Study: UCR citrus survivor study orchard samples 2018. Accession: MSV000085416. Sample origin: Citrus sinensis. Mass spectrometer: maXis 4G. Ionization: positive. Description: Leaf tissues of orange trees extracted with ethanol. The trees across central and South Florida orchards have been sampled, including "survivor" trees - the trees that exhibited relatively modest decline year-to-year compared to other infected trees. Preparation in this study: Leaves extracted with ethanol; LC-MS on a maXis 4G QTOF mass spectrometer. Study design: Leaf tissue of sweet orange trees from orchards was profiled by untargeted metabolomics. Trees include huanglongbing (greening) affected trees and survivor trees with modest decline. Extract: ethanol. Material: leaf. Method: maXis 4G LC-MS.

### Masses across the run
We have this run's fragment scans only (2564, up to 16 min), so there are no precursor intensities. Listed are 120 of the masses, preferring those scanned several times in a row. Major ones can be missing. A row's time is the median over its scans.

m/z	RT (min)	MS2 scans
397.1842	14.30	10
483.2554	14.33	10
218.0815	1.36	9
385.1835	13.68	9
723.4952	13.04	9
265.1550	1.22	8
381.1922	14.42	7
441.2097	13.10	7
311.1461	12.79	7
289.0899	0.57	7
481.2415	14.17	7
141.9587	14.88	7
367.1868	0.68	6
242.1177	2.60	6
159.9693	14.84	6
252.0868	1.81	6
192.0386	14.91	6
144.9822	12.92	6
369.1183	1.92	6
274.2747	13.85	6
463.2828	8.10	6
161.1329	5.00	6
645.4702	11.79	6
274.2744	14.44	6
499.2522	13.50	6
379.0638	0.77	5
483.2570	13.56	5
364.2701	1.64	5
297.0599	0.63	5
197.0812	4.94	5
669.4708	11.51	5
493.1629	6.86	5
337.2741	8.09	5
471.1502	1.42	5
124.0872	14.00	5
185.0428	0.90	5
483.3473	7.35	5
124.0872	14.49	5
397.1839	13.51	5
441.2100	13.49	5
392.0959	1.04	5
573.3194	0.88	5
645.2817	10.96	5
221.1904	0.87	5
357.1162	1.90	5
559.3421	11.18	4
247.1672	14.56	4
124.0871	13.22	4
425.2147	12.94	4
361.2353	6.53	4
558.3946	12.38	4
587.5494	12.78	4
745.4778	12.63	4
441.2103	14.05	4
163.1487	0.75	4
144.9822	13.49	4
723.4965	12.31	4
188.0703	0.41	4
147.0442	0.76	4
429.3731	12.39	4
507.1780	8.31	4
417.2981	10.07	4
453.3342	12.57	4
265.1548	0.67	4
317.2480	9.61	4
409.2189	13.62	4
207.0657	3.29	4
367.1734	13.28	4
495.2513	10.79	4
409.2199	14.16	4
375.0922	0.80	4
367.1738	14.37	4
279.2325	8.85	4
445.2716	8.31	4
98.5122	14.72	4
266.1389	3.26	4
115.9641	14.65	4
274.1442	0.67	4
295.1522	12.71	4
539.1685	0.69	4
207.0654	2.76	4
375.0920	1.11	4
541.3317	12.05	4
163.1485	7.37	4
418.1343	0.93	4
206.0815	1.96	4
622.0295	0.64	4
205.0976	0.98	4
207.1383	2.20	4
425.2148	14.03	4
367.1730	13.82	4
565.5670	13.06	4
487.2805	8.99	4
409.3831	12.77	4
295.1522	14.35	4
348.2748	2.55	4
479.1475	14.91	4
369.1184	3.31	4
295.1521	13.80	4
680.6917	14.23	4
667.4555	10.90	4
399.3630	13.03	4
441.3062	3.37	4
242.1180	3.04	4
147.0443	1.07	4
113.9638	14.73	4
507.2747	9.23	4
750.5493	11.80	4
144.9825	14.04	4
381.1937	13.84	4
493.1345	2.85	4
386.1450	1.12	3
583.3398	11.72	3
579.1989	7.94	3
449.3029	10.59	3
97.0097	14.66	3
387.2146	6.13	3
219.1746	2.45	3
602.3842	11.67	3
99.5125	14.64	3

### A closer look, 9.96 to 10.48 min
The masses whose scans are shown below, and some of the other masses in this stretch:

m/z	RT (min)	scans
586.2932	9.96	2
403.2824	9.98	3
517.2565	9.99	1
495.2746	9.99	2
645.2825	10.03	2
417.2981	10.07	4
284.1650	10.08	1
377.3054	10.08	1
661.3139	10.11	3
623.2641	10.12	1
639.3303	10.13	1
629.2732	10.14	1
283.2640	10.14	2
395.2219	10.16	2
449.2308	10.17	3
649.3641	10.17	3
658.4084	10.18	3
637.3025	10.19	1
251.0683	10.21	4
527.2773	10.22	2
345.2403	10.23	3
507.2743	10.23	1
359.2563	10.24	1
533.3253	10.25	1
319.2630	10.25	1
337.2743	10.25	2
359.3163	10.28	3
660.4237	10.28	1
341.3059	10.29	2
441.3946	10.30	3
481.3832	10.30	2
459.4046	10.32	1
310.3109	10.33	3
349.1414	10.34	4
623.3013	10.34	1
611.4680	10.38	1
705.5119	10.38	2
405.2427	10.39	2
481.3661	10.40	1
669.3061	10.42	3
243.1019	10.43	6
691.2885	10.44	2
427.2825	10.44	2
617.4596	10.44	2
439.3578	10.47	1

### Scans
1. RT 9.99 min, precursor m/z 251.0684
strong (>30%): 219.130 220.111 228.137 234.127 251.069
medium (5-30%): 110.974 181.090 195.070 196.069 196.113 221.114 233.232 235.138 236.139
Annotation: Composition C14H12NaO3+; not identified further. This ion alone may not settle the call. Much of the strong signal is not assigned to this ion.

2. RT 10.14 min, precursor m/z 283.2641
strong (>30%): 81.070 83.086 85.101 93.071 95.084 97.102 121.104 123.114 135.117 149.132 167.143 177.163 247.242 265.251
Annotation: Composition C18H35O2+; not identified further.

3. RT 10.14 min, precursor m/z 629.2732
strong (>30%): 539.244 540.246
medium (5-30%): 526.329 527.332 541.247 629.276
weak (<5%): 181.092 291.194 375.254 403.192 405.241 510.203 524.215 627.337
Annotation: Ion C36H38N4NaO5+, likely [M+Na]+ of C36H38N4O5; structure open.
Assigned peaks: 629.276: C36H38N4NaO5+ precursor; 539.244: C35H31N4O2+; 524.215: C29H31N3NaO5+; 181.092: C4H13N4O4+

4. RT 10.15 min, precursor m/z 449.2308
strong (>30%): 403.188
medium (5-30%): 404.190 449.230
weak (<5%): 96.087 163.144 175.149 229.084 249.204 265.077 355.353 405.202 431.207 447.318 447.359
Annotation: Ion C26H34NaO5+, likely [M+Na]+ of C26H34O5; structure open.
Assigned peaks: 449.230: C26H34NaO5+ precursor; 403.188: C24H28NaO4+ (C2H6O lost)

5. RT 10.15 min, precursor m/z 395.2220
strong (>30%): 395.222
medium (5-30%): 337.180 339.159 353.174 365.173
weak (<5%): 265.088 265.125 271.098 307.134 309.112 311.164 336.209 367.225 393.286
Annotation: [M+H]+ of C25H30O4; a weak lead is C=CC(C)(C)c1cc2c(OC)c3c(c(C(C)(C)C=C)c2oc1=O)OC(C)(C)C=C3 or something close to it.

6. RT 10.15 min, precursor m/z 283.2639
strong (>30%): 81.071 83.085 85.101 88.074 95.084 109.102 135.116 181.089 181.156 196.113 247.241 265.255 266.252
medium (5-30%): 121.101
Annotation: Composition C18H35O2+; not identified further.

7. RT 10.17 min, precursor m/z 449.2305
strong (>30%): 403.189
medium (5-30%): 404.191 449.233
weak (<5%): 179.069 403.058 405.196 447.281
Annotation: Ion C26H34NaO5+, likely [M+Na]+ of C26H34O5; structure open.
Assigned peaks: 449.233: C26H34NaO5+ precursor; 403.189: C24H28NaO4+ (C2H6O lost)

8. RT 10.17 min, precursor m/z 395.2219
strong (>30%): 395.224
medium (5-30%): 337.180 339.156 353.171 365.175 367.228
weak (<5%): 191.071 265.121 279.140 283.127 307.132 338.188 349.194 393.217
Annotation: Best ion formula, uncertain: C25H31O4+.

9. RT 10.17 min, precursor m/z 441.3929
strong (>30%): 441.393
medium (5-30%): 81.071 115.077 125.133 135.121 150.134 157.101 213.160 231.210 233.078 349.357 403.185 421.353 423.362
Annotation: Composition C27H53O4+; not identified further. A better scan would help confirm this.

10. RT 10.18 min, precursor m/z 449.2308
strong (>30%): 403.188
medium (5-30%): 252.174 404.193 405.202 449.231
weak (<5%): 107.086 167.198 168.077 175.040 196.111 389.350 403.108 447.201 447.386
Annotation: Ion C26H34NaO5+, likely [M+Na]+ of C26H34O5; structure open.
Assigned peaks: 449.231: C26H34NaO5+ precursor; 403.188: C24H28NaO4+ (C2H6O lost); 175.040: C10H7O3+

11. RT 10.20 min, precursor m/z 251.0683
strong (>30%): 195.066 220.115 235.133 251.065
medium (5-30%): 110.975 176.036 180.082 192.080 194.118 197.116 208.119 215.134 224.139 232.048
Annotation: Precursor loses C2H5NO2 to 176.036.

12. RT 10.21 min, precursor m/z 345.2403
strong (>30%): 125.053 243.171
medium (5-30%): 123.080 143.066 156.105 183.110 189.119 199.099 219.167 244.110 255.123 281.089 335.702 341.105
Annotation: Best ion formula, uncertain: C20H34NaO3+. A better scan would help confirm this. Much of the strong signal is not assigned to this ion.

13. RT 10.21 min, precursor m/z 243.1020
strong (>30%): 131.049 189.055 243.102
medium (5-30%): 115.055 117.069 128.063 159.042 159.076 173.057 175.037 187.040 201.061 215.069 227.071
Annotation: Ion C15H15O3+, likely [M+H]+ of C15H14O3; structure open. A better scan would help confirm this.
Assigned peaks: 243.102: C15H15O3+ precursor; 227.071: C14H11O3+ (CH4 lost); 189.055: C11H9O3+ (C4H6 lost); 131.049: C9H7O+; 117.069: C9H9+
Ranked candidates for C15H16O4 [M+H-H2O]+: Auraptenol, C=C(C)C(O)Cc1c(OC)ccc2ccc(=O)oc12 (0.12); other (0.88)

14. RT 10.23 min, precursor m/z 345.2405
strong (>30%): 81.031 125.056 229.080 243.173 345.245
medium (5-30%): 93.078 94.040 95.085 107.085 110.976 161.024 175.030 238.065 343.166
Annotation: Best ion formula, uncertain: C20H34NaO3+.

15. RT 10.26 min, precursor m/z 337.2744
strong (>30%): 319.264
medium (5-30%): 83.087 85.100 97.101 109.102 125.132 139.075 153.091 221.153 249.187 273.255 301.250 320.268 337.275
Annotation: Tentatively Pregnanetriol, CC(O)C1(O)CCC2C3CCC4CC(O)CCC4(C)C3CCC21C (C21H36O3, [M+H]+). A better scan would help confirm this.
Assigned peaks: 337.275: C21H37O3+ precursor; 319.264: C21H35O2+ (H2O lost); 153.091: C9H13O2+; 139.075: C8H11O2+; 125.132: C9H17+; 109.102: C8H13+; 97.101: C7H13+; 85.100: C6H13+; 83.087: C6H11+
Ranked candidates for C21H36O3 [M+H]+: Pregnanetriol, CC(O)C1(O)CCC2C3CCC4CC(O)CCC4(C)C3CCC21C (0.54); CC12CC(CO)C(O)CC1CCC1C2CCC2(C)C1CCC2(C)O (0.09); COC1CC2C3CC(OC)C4CC(O)CCC4(C)C3CCC2(C)C1 (0.05); other (0.32)

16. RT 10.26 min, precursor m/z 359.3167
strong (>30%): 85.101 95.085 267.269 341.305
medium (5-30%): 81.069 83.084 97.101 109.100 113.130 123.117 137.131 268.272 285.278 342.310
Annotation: Likely the lipid MG 18:0 (C21H42O4, [M+H]+).
Assigned peaks: 341.305: C21H41O3+ (H2O lost); 267.269: C18H35O+ (C3H8O3 lost); 123.117: C9H15+; 97.101: C7H13+; 95.085: C7H11+; 85.101: C6H13+; 81.069: C6H9+

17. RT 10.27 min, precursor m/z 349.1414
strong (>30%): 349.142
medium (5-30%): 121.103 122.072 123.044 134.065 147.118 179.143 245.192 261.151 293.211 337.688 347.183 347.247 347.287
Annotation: Best ion formula, uncertain: C20H22NaO4+. A better scan would help confirm this.

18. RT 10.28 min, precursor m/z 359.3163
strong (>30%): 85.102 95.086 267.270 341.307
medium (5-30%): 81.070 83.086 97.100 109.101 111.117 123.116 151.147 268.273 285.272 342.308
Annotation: Likely the lipid MG 18:0 (C21H42O4, [M+H]+).
Assigned peaks: 151.147: C11H19+; 123.116: C9H15+; 111.117: C8H15+; 109.101: C8H13+; 97.100: C7H13+; 95.086: C7H11+; 85.102: C6H13+; 83.086: C6H11+; 81.070: C6H9+

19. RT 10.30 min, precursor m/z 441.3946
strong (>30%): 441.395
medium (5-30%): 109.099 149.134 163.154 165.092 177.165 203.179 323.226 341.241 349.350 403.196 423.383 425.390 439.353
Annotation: Best ion formula, uncertain: C27H53O4+. A better scan would help confirm this.

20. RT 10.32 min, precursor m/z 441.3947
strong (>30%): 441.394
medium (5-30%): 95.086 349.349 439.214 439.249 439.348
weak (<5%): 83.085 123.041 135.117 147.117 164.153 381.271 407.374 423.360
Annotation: Best ion formula, uncertain: C27H53O4+. A better scan would help confirm this.

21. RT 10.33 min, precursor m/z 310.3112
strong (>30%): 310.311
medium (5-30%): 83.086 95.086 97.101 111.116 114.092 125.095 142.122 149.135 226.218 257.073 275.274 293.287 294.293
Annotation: Composition C20H40NO+; not identified further.
Assigned peaks: 310.311: C20H40NO+ precursor; 275.274: C20H35+ (H2O + NH3 lost); 226.218: C14H28NO+ (C6H12 lost); 142.122: C8H16NO+; 125.095: C8H13O+; 114.092: C6H12NO+; 111.116: C8H15+; 97.101: C7H13+; 95.086: C7H11+; 83.086: C6H11+

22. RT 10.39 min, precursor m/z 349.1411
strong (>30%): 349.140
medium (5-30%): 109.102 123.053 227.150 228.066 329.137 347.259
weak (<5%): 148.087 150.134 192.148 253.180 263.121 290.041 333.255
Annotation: Best ion formula, uncertain: C20H22NaO4+. A better scan would help confirm this.

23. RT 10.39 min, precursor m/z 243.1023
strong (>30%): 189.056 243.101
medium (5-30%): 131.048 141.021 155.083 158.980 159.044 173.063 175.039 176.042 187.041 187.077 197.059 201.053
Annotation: Composition C15H15O3+; not identified further.

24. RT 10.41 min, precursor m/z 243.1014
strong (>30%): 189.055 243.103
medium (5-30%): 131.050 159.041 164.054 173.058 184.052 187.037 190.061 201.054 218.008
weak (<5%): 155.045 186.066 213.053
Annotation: Composition C15H15O3+; not identified further. A better scan would help confirm this.
Assigned peaks: 243.103: C15H15O3+ precursor; 201.054: C12H9O3+ (C3H6 lost); 189.055: C11H9O3+ (C4H6 lost); 131.050: C9H7O+
Ranked candidates: Auraptenol, C=C(C)C(O)Cc1c(OC)ccc2ccc(=O)oc12 as [M+H-H2O]+ (0.18); Meranzin, COc1ccc2ccc(=O)oc2c1CC(O)C(C)(C)O as [M+H-2H2O]+ (0.06); other (0.76)

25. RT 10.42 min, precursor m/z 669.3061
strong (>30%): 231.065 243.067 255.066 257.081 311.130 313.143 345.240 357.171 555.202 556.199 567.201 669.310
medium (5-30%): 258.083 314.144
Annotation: Best ion formula, uncertain: C40H45O9+.

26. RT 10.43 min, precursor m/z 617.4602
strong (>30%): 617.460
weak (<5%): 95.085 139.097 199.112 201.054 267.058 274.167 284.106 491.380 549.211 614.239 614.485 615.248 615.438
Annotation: By mass alone: 139.097 C6H11N4+, 95.085 C7H11+.

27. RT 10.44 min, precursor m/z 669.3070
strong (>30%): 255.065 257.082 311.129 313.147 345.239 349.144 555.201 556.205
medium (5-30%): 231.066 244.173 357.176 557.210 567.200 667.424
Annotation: Not annotated.

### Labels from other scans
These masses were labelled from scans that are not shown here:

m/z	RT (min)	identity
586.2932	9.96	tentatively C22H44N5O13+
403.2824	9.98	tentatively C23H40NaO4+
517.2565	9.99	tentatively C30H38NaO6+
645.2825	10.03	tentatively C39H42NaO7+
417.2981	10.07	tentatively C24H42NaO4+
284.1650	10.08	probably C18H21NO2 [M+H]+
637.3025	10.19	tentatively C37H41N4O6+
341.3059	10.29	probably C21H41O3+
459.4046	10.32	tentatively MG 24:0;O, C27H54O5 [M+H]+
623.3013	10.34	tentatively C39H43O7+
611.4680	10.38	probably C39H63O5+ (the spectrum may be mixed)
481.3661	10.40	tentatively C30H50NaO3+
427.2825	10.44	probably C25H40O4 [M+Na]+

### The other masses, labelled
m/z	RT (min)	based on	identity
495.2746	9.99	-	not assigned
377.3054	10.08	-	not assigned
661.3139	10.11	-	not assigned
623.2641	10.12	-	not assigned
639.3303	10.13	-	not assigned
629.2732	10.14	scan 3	probably C36H38N4O5 [M+Na]+
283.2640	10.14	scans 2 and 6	probably C18H35O2+
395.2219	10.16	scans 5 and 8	tentatively C=CC(C)(C)c1cc2c(OC)c3c(c(C(C)(C)C=C)c2oc1=O)OC(C)(C)C=C3 or an isomer, C25H30O4 [M+H]+
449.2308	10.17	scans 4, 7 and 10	probably C26H34O5 [M+Na]+
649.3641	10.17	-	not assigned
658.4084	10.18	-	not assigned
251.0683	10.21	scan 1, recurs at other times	probably C14H12NaO3+ (the spectrum may be mixed) (perhaps background, or a peak's tail)
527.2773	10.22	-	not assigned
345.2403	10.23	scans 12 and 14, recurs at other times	tentatively C20H34NaO3+ (the spectrum may be mixed) (perhaps background, or a peak's tail)
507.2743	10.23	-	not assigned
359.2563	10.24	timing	probably [M+Na]+ of the molecule that gives 337.2743 (tentatively Pregnanetriol)
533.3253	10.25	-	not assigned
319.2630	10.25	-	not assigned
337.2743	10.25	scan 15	tentatively Pregnanetriol, C21H36O3 [M+H]+
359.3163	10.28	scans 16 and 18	likely MG 18:0, C21H42O4 [M+H]+
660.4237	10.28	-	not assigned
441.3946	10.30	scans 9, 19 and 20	probably C27H53O4+
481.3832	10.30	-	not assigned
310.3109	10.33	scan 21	C20H40NO+
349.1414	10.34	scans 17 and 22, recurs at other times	tentatively C20H22NaO4+ (perhaps background, or a peak's tail)
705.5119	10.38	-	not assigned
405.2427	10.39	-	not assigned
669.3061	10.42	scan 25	tentatively C40H45O9+
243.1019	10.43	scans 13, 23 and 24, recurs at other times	probably C15H14O3 [M+H]+ (perhaps background, or a peak's tail)
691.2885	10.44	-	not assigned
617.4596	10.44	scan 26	not assigned
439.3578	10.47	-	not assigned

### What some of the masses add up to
- At 10.25 min, 2 masses probably come from one molecule, tentatively Pregnanetriol (C21H36O3): 337.2743 [M+H]+ and 359.2563 [M+Na]+.